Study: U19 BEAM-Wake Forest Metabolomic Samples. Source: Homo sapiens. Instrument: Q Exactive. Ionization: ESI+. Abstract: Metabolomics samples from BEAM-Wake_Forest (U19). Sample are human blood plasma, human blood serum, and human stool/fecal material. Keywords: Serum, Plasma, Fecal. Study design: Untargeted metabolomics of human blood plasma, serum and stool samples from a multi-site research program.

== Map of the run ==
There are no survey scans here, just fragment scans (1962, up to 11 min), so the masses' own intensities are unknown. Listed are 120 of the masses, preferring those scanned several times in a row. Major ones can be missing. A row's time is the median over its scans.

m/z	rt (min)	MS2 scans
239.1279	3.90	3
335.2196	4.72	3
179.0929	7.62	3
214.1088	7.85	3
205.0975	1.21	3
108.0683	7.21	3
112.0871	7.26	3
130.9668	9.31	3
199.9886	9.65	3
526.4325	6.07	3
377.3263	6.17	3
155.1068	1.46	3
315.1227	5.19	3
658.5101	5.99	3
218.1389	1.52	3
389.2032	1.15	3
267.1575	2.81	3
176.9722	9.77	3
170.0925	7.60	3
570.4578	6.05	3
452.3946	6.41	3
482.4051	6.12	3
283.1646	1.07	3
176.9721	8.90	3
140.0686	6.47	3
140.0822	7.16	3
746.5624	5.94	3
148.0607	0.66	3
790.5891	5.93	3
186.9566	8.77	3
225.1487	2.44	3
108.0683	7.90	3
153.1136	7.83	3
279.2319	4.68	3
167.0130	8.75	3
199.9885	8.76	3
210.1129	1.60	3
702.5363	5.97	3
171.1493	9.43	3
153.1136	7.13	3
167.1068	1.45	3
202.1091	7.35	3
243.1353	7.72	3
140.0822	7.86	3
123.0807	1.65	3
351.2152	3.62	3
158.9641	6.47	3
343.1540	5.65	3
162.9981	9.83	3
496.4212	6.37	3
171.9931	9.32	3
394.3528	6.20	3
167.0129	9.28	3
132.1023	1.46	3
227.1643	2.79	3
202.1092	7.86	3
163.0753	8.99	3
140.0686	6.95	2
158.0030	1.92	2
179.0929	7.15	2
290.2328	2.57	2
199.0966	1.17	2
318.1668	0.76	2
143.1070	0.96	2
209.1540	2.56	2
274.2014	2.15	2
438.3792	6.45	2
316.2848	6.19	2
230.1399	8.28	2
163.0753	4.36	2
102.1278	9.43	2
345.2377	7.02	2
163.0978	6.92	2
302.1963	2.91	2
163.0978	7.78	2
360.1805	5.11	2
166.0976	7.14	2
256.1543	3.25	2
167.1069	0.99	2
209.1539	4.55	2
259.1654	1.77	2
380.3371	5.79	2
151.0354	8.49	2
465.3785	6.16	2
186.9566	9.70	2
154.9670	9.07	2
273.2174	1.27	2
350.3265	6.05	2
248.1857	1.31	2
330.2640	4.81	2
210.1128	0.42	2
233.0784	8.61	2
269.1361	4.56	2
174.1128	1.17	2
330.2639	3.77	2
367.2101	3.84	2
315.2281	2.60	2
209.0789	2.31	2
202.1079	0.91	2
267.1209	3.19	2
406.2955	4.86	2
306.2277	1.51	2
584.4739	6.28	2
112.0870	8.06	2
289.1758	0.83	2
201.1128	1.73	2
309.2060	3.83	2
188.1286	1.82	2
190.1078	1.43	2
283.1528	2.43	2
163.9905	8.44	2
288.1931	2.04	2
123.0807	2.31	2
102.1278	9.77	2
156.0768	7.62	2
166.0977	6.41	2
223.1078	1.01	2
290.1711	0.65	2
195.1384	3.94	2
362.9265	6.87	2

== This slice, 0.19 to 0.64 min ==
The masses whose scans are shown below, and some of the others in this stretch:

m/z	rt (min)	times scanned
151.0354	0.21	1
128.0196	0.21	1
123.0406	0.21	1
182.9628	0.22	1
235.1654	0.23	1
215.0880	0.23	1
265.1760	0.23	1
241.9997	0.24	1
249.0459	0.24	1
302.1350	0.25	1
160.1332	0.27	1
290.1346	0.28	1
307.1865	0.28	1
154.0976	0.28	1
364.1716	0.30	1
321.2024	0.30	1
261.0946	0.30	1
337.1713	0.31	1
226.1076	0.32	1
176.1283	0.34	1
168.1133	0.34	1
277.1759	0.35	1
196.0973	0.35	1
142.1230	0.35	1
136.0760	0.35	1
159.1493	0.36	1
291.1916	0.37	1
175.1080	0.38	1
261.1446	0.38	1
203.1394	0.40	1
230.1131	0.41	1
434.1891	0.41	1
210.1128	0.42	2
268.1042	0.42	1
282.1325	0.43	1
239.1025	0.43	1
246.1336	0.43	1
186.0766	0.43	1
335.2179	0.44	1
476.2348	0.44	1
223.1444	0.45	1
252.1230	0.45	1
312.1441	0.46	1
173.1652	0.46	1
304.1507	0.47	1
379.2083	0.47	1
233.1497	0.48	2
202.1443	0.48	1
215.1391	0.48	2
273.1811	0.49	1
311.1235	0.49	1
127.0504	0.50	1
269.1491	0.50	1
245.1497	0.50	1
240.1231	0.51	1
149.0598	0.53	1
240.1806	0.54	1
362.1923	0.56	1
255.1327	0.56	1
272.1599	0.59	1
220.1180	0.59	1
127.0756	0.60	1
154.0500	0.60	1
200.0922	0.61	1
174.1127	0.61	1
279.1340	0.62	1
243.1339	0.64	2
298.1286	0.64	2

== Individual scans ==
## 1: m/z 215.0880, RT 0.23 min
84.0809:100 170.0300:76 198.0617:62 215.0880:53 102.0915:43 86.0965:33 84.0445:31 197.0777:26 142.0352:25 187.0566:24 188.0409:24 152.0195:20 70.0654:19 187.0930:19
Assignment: Losses from the precursor: NH3 to 198.0617, H2O to 197.0777, C2H4 to 187.0566, C2H7N to 170.0300.

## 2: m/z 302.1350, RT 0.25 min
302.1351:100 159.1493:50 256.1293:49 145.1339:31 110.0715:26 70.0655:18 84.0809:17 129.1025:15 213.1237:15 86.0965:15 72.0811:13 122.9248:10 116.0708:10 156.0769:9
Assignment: Ion formula probably C12H20N3O6+.
Peak assignments: m/z 70.0655 C4H8N+; m/z 72.0811 C4H10N+; m/z 84.0809 C5H10N+; m/z 86.0965 C5H12N+; m/z 110.0715 C5H8N3+; m/z 116.0708 C5H10NO2+; m/z 129.1025 C6H13N2O+; m/z 145.1339 C7H17N2O+; m/z 156.0769 C6H10N3O2+; m/z 213.1237 C10H17N2O3+; m/z 256.1293 C11H18N3O4+; m/z 302.1351 precursor

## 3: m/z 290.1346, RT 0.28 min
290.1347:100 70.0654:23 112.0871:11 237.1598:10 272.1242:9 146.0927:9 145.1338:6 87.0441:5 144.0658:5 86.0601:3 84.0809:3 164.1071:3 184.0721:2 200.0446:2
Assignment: Ion formula probably C11H20N3O6+.
Peak assignments: m/z 70.0654 C4H8N+; m/z 84.0809 C5H10N+; m/z 86.0601 C4H8NO+; m/z 87.0441 C4H7O2+; m/z 112.0871 C5H10N3+; m/z 144.0658 C6H10NO3+; m/z 145.1338 C7H17N2O+; m/z 146.0927 C5H12N3O2+; m/z 164.1071 C10H14NO+; m/z 272.1242 C11H18N3O5+; m/z 290.1347 precursor

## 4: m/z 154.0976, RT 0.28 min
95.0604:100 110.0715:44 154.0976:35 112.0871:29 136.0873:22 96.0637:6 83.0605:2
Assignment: Likely N-Acetylhistamine, CC(=O)NCCc1c[nH]cn1 (C7H11N3O, [M+H]+).
Structure candidates for C7H11N3O [M+H]+, most likely first: 0.85 N-Acetylhistamine, CC(=O)NCCc1c[nH]cn1; 0.15 none of these
Peak assignments: m/z 95.0604 C5H7N2+ (*CCc1c[nH]cn1); m/z 110.0715 C5H8N3+; m/z 112.0871 C5H10N3+; m/z 136.0873 C7H10N3+; m/z 154.0976 precursor

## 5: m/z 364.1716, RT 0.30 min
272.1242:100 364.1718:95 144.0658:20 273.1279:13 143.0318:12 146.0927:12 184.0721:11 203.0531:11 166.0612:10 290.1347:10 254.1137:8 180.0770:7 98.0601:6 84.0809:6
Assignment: Ranked ion formulas (unconfirmed): C14H26N3O8+ 0.37. Low-mass fragments fit 146.0927 C5H12N3O2+, 144.0658 C6H10NO3+, 98.0601 C5H8NO+, 84.0809 C5H10N+.

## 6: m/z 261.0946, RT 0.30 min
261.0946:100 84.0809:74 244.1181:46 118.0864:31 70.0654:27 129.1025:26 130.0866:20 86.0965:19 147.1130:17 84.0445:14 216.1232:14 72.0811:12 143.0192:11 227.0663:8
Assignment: Low-mass fragments fit 130.0866 C6H12NO2+, 129.1025 C6H13N2O+, 118.0864 C5H12NO2+, 86.0965 C5H12N+, 84.0809 C5H10N+, 84.0445 C4H6NO+, 72.0811 C4H10N+, 70.0654 C4H8N+.

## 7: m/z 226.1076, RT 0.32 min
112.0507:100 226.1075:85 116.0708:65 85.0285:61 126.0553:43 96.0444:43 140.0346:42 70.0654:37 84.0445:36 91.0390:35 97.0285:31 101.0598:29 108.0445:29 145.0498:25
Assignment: Low-mass fragments fit 145.0498 C6H9O4+, 140.0346 C6H6NO3+, 126.0553 C6H8NO2+, 116.0708 C5H10NO2+, 108.0445 C6H6NO+, 101.0598 C5H9O2+, 97.0285 C5H5O2+, 96.0444 C5H6NO+, 91.0390 C3H7O3+, 85.0285 C4H5O2+, 84.0445 C4H6NO+, 70.0654 C4H8N+.

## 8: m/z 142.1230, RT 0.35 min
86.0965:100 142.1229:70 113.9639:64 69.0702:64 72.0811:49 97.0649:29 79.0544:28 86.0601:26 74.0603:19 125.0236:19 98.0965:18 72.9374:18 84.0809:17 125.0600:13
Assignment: C8H16NO+; most likely C8H15NO as [M+H]+. No structure assigned.
Peak assignments: m/z 69.0702 C5H9+; m/z 72.0811 C4H10N+; m/z 74.0603 C3H8NO+; m/z 79.0544 C6H7+; m/z 84.0809 C5H10N+; m/z 86.0601 C4H8NO+; m/z 86.0965 C5H12N+; m/z 97.0649 C6H9O+; m/z 98.0965 C6H12N+; m/z 142.1229 precursor

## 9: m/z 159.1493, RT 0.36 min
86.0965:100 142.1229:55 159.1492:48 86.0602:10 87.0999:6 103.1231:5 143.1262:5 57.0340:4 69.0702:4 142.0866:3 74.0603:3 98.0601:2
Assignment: Neutral formula C8H18N2O ([M+H]+); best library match C3:0 Cadaverine, SMILES CCC(=O)NCCCCCN.
Peak assignments: m/z 57.0340 C3H5O+; m/z 69.0702 C5H9+; m/z 74.0603 C3H8NO+; m/z 86.0602 C4H8NO+ (*CNC(=O)CC); m/z 86.0965 C5H12N+ (*CCCCCN); m/z 103.1231 C5H15N2+ (*NCCCCCN); m/z 142.1229 C8H16NO+; m/z 159.1492 precursor

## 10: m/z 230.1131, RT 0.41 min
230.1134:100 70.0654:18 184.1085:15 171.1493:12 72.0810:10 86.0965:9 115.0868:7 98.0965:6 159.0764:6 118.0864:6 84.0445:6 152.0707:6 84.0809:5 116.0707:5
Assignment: C9H16N3O4+; most likely C9H15N3O4 as [M+H]+. No structure assigned.
Peak assignments: m/z 70.0654 C4H8N+; m/z 72.0810 C4H10N+; m/z 84.0445 C4H6NO+; m/z 84.0809 C5H10N+; m/z 86.0965 C5H12N+; m/z 98.0965 C6H12N+; m/z 115.0868 C5H11N2O+; m/z 116.0707 C5H10NO2+; m/z 118.0864 C5H12NO2+; m/z 152.0707 C8H10NO2+; m/z 159.0764 C6H11N2O3+; m/z 184.1085 C8H14N3O2+; m/z 230.1134 precursor

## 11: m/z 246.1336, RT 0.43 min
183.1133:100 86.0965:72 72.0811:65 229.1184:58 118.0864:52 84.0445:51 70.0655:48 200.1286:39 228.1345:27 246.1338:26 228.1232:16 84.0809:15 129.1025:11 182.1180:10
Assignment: The ion is C11H20NO5+.
Peak assignments: m/z 70.0655 C4H8N+; m/z 72.0811 C4H10N+; m/z 84.0445 C4H6NO+; m/z 84.0809 C5H10N+; m/z 86.0965 C5H12N+; m/z 118.0864 C5H12NO2+; m/z 182.1180 C10H16NO2+; m/z 200.1286 C10H18NO3+; m/z 228.1232 C11H18NO4+; m/z 246.1338 precursor

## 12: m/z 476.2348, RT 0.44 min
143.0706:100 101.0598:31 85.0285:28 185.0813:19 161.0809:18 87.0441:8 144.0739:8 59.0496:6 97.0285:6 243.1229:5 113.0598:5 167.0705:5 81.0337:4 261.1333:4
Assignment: C18H38NO13+; most likely C18H34O13 as [M+NH4]+. No structure assigned.
Peak assignments: m/z 59.0496 C3H7O+; m/z 81.0337 C5H5O+; m/z 85.0285 C4H5O2+; m/z 87.0441 C4H7O2+; m/z 97.0285 C5H5O2+; m/z 101.0598 C5H9O2+; m/z 113.0598 C6H9O2+; m/z 143.0706 C7H11O3+; m/z 161.0809 C7H13O4+; m/z 167.0705 C9H11O3+; m/z 185.0813 C9H13O4+; m/z 243.1229 C12H19O5+; m/z 261.1333 C12H21O6+

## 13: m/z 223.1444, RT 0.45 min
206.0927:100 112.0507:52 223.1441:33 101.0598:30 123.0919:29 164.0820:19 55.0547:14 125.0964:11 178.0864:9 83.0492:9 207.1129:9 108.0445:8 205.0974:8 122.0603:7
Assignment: The ion is C12H19N2O2+.

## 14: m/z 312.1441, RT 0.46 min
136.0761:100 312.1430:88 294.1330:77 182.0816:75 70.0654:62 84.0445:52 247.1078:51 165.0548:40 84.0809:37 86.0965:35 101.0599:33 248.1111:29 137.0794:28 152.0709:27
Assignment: C15H22NO6+; most likely C15H21NO6 as [M+H]+. No structure assigned.
Peak assignments: m/z 70.0654 C4H8N+; m/z 84.0445 C4H6NO+; m/z 84.0809 C5H10N+; m/z 86.0965 C5H12N+; m/z 101.0599 C5H9O2+; m/z 136.0761 C8H10NO+; m/z 152.0709 C8H10NO2+; m/z 165.0548 C9H9O3+; m/z 182.0816 C9H12NO3+; m/z 294.1330 C15H20NO5+; m/z 312.1430 precursor

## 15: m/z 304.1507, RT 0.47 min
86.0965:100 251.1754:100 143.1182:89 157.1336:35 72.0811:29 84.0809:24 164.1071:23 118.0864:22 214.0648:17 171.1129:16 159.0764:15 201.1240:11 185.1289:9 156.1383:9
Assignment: C12H22N3O6+; most likely C12H21N3O6 as [M+H]+. No structure assigned. This scan alone may not settle the call.
Peak assignments: m/z 72.0811 C4H10N+; m/z 84.0809 C5H10N+; m/z 86.0965 C5H12N+; m/z 118.0864 C5H12NO2+; m/z 143.1182 C7H15N2O+; m/z 156.1383 C9H18NO+; m/z 157.1336 C8H17N2O+; m/z 159.0764 C6H11N2O3+; m/z 164.1071 C10H14NO+; m/z 171.1129 C8H15N2O2+; m/z 185.1289 C9H17N2O2+; m/z 201.1240 C9H17N2O3+

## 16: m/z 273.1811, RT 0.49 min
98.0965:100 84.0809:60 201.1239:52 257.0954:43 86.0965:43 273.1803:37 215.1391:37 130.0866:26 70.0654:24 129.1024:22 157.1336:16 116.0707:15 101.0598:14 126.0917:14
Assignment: C13H25N2O4+; most likely C13H24N2O4 as [M+H]+. No structure assigned.
Peak assignments: m/z 70.0654 C4H8N+; m/z 84.0809 C5H10N+; m/z 86.0965 C5H12N+; m/z 98.0965 C6H12N+; m/z 101.0598 C5H9O2+; m/z 116.0707 C5H10NO2+; m/z 126.0917 C7H12NO+; m/z 129.1024 C6H13N2O+; m/z 130.0866 C6H12NO2+; m/z 157.1336 C8H17N2O+; m/z 201.1239 C9H17N2O3+; m/z 215.1391 C10H19N2O3+; m/z 273.1803 precursor

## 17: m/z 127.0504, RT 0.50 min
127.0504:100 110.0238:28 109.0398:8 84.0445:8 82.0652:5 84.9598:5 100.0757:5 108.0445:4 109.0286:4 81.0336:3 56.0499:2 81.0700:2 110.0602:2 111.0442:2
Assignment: Likely Thymine, Cc1cnc(O)nc1O (C5H6N2O2, [M+H]+).
Structure candidates for C5H6N2O2 [M+H]+, most likely first: 0.85 Thymine, Cc1cnc(O)nc1O; 0.15 none of these
Peak assignments: m/z 56.0499 C3H6N+; m/z 84.0445 C4H6NO+; m/z 109.0398 C5H5N2O+; m/z 110.0238 C5H4NO2+; m/z 127.0504 precursor

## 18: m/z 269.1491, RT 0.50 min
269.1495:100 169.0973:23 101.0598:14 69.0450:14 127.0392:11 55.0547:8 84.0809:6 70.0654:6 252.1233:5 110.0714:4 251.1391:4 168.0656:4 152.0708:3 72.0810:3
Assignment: Ion formula probably C13H21N2O4+. This scan alone may not settle the call.
Peak assignments: m/z 55.0547 C4H7+; m/z 69.0450 C3H5N2+; m/z 70.0654 C4H8N+; m/z 72.0810 C4H10N+; m/z 84.0809 C5H10N+; m/z 101.0598 C5H9O2+; m/z 127.0392 C6H7O3+; m/z 152.0708 C8H10NO2+; m/z 168.0656 C8H10NO3+; m/z 169.0973 C8H13N2O2+; m/z 251.1391 C13H19N2O3+; m/z 252.1233 C13H18NO4+; m/z 269.1495 precursor

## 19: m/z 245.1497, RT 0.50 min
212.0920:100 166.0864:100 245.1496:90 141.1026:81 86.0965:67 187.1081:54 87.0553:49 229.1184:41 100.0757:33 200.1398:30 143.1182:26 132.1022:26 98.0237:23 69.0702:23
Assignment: The ion is C11H21N2O4+.
Peak assignments: m/z 69.0702 C5H9+; m/z 86.0965 C5H12N+; m/z 87.0553 C3H7N2O+; m/z 98.0237 C4H4NO2+; m/z 100.0757 C5H10NO+; m/z 132.1022 C6H14NO2+; m/z 141.1026 C7H13N2O+; m/z 143.1182 C7H15N2O+; m/z 166.0864 C9H12NO2+; m/z 187.1081 C8H15N2O3+; m/z 229.1184 C10H17N2O4+; m/z 245.1496 precursor

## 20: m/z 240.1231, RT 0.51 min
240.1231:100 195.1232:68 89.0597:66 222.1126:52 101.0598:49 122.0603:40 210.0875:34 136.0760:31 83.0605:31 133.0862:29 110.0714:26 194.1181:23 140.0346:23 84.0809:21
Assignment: C12H18NO4+; most likely C12H17NO4 as [M+H]+. No structure assigned.
Peak assignments: m/z 84.0809 C5H10N+; m/z 89.0597 C4H9O2+; m/z 101.0598 C5H9O2+; m/z 122.0603 C7H8NO+; m/z 133.0862 C6H13O3+; m/z 136.0760 C8H10NO+; m/z 140.0346 C6H6NO3+; m/z 194.1181 C11H16NO2+; m/z 222.1126 C12H16NO3+; m/z 240.1231 precursor

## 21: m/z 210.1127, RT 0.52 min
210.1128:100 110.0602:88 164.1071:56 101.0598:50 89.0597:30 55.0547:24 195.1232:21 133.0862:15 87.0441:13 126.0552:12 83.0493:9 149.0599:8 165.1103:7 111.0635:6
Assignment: The ion is C11H16NO3+. This scan alone may not settle the call.
Peak assignments: m/z 55.0547 C4H7+; m/z 83.0493 C5H7O+; m/z 87.0441 C4H7O2+; m/z 101.0598 C5H9O2+; m/z 110.0602 C6H8NO+; m/z 126.0552 C6H8NO2+; m/z 149.0599 C9H9O2+; m/z 164.1071 C10H14NO+; m/z 210.1128 precursor

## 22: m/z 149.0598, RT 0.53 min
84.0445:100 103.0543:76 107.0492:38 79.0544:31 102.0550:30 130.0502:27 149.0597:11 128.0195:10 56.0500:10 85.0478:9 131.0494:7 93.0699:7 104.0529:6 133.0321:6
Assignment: C9H9O2+; most likely C9H8O2 as [M+H]+. No structure assigned. Much of the strong signal is not assigned to this ion.

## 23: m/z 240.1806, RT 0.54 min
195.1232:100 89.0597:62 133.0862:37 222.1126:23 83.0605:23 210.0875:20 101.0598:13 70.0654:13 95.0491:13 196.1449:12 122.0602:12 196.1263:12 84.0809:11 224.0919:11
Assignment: Ion formula probably C10H26NO5+.
Structure candidates for C10H22O5 [M+NH4]+, most likely first: 0.11 3,6,9,12-Tetraoxatetradecan-1-ol, CCOCCOCCOCCOCCO; 0.89 none of these
Peak assignments: m/z 89.0597 C4H9O2+; m/z 95.0491 C6H7O+; m/z 101.0598 C5H9O2+; m/z 195.1232 C8H19O5+

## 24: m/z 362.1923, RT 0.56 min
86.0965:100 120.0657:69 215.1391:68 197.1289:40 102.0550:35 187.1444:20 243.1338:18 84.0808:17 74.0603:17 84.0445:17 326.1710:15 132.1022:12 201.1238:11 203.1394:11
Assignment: C15H28N3O7+; most likely C15H27N3O7 as [M+H]+. No structure assigned. Likely class: Polypeptides.
Structure candidates for C15H27N3O7 [M+H]+, most likely first: 0.09 Leu-Glu-Thr, CC(C)CC(N)C(=O)NC(CCC(=O)O)C(=O)NC(C(=O)O)C(C)O; 0.05 Ile-Glu-Thr, CCC(C)C(N)C(=O)NC(CCC(=O)O)C(=O)NC(C(=O)O)C(C)O; 0.04 Leu-Thr-Glu, CC(C)CC(N)C(=O)NC(C(=O)NC(CCC(=O)O)C(=O)O)C(C)O; 0.82 none of these
Peak assignments: m/z 74.0603 C3H8NO+; m/z 84.0445 C4H6NO+; m/z 84.0808 C5H10N+; m/z 86.0965 C5H12N+; m/z 102.0550 C4H8NO2+; m/z 120.0657 C4H10NO3+; m/z 132.1022 C6H14NO2+; m/z 187.1444 C9H19N2O2+; m/z 197.1289 C10H17N2O2+; m/z 201.1238 C9H17N2O3+; m/z 203.1394 C9H19N2O3+; m/z 215.1391 C10H19N2O3+; m/z 243.1338 C11H19N2O4+; m/z 326.1710 C15H24N3O5+

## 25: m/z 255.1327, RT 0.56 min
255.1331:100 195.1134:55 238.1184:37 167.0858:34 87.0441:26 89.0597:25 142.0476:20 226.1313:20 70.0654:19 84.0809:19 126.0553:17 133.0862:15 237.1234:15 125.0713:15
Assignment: C10H20N2NaO4+; most likely C10H20N2O4 as [M+Na]+. No structure assigned.
Peak assignments: m/z 70.0654 C4H8N+; m/z 84.0809 C5H10N+; m/z 87.0441 C4H7O2+; m/z 89.0597 C4H9O2+; m/z 125.0713 C6H9N2O+; m/z 126.0553 C6H8NO2+; m/z 133.0862 C6H13O3+; m/z 142.0476 C4H9NNaO3+; m/z 195.1134 C10H15N2O2+; m/z 255.1331 precursor

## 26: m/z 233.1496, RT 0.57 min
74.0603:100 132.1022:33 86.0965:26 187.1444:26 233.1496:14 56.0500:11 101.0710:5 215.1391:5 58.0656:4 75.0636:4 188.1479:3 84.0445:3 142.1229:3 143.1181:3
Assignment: C10H21N2O4+; most likely C10H20N2O4 as [M+H]+. No structure assigned.
Peak assignments: m/z 56.0500 C3H6N+; m/z 74.0603 C3H8NO+; m/z 86.0965 C5H12N+; m/z 101.0710 C4H9N2O+; m/z 132.1022 C6H14NO2+; m/z 187.1444 C9H19N2O2+; m/z 215.1391 C10H19N2O3+; m/z 233.1496 precursor

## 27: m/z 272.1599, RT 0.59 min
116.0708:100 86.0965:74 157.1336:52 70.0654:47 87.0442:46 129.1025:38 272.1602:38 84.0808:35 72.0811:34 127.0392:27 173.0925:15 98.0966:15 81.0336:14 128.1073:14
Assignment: C12H22N3O4+; most likely C12H21N3O4 as [M+H]+. No structure assigned.
Structure candidates for C12H21N3O4 [M+H]+, most likely first: 0.27 Gly-Val-Pro, CC(C)C(NC(=O)CN)C(=O)N1CCCC1C(=O)O; 0.73 none of these
Peak assignments: m/z 70.0654 C4H8N+; m/z 72.0811 C4H10N+; m/z 81.0336 C5H5O+; m/z 84.0808 C5H10N+; m/z 86.0965 C5H12N+; m/z 87.0442 C4H7O2+; m/z 98.0966 C6H12N+; m/z 116.0708 C5H10NO2+; m/z 127.0392 C6H7O3+; m/z 128.1073 C7H14NO+; m/z 129.1025 C6H13N2O+; m/z 157.1336 C8H17N2O+; m/z 173.0925 C7H13N2O3+; m/z 272.1602 precursor

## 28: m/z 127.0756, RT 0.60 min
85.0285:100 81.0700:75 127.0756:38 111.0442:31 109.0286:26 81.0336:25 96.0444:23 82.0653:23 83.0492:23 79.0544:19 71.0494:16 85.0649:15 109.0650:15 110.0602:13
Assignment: C7H11O2+; most likely C7H10O2 as [M+H]+. No structure assigned.
Peak assignments: m/z 71.0494 C4H7O+; m/z 79.0544 C6H7+; m/z 81.0336 C5H5O+; m/z 81.0700 C6H9+; m/z 83.0492 C5H7O+; m/z 85.0285 C4H5O2+; m/z 85.0649 C5H9O+; m/z 109.0650 C7H9O+; m/z 111.0442 C6H7O2+; m/z 127.0756 precursor

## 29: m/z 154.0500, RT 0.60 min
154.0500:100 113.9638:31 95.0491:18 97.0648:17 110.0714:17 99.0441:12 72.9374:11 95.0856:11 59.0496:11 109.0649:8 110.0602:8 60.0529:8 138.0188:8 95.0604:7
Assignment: Ion formula probably C7H8NO3+.

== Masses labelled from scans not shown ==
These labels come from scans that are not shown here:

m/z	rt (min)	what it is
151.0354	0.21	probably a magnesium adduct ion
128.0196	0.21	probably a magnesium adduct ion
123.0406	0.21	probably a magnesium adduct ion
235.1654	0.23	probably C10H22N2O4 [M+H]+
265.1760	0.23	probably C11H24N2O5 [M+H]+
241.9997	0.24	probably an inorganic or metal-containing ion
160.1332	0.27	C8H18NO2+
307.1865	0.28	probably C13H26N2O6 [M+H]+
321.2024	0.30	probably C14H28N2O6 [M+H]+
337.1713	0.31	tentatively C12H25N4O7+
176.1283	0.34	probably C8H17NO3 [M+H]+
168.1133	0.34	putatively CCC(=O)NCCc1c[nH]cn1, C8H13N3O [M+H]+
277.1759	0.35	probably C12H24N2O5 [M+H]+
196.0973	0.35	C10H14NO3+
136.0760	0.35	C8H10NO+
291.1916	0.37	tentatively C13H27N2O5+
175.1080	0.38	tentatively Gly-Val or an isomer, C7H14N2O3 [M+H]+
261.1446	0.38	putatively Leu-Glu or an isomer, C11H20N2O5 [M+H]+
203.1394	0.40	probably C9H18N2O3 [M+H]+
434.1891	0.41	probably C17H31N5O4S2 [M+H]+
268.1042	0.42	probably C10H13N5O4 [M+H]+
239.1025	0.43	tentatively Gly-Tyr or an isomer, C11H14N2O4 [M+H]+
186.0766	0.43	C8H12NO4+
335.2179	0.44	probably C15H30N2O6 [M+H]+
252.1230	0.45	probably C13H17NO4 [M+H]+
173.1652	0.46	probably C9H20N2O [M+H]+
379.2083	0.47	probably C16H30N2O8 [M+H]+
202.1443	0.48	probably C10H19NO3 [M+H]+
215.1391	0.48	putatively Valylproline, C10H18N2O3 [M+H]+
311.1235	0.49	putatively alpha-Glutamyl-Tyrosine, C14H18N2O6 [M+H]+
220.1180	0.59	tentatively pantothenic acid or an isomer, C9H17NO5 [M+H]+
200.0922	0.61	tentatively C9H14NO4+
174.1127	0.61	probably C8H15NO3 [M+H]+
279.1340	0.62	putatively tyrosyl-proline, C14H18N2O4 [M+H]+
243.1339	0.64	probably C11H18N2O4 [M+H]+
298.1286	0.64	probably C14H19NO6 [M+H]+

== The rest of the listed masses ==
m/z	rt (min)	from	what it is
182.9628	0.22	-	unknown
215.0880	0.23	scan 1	unknown
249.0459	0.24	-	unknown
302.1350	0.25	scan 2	tentatively C12H20N3O6+
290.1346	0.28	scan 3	tentatively C11H20N3O6+
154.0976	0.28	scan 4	likely N-Acetylhistamine, C7H11N3O [M+H]+
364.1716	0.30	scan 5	unknown
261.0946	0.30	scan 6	unknown
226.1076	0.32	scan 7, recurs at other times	unknown (perhaps background, or a peak's tail)
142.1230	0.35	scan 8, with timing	probably [M+H-NH3]+ of the molecule that gives 159.1493 (putatively C3:0 Cadaverine)
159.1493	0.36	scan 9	putatively C3:0 Cadaverine, C8H18N2O [M+H]+
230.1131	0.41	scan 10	probably C9H15N3O4 [M+H]+
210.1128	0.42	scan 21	probably C11H16NO3+
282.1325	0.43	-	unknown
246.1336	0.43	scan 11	C11H20NO5+
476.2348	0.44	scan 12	probably C18H34O13 [M+NH4]+
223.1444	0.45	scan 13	probably C12H19N2O2+
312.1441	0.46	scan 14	probably C15H21NO6 [M+H]+
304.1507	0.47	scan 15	probably C12H21N3O6 [M+H]+
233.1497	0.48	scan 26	probably C10H20N2O4 [M+H]+
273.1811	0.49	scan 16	probably C13H24N2O4 [M+H]+
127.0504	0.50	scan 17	likely Thymine, C5H6N2O2 [M+H]+
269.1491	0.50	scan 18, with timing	probably [M+NH4]+ of the molecule that gives 252.1230 (C13H17NO4)
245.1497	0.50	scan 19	C11H21N2O4+
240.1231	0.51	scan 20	probably C12H17NO4 [M+H]+
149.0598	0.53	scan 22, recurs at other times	probably C9H8O2 [M+H]+ (the spectrum may be mixed) (perhaps background, or a peak's tail)
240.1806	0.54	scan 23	tentatively C10H26NO5+
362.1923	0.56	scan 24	probably C15H27N3O7 [M+H]+
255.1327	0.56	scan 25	probably C10H20N2O4 [M+Na]+
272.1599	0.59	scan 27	probably C12H21N3O4 [M+H]+
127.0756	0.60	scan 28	probably C7H10O2 [M+H]+
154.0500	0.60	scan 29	tentatively C7H8NO3+

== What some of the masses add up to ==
- At 0.36 min, 2 masses probably come from one molecule, putatively C3:0 Cadaverine (C8H18N2O): 159.1493 [M+H]+ and 142.1230 [M+H-NH3]+.
- At 0.45 min, 2 masses probably come from one molecule, C13H17NO4: 252.1230 [M+H]+ and 269.1491 [M+NH4]+.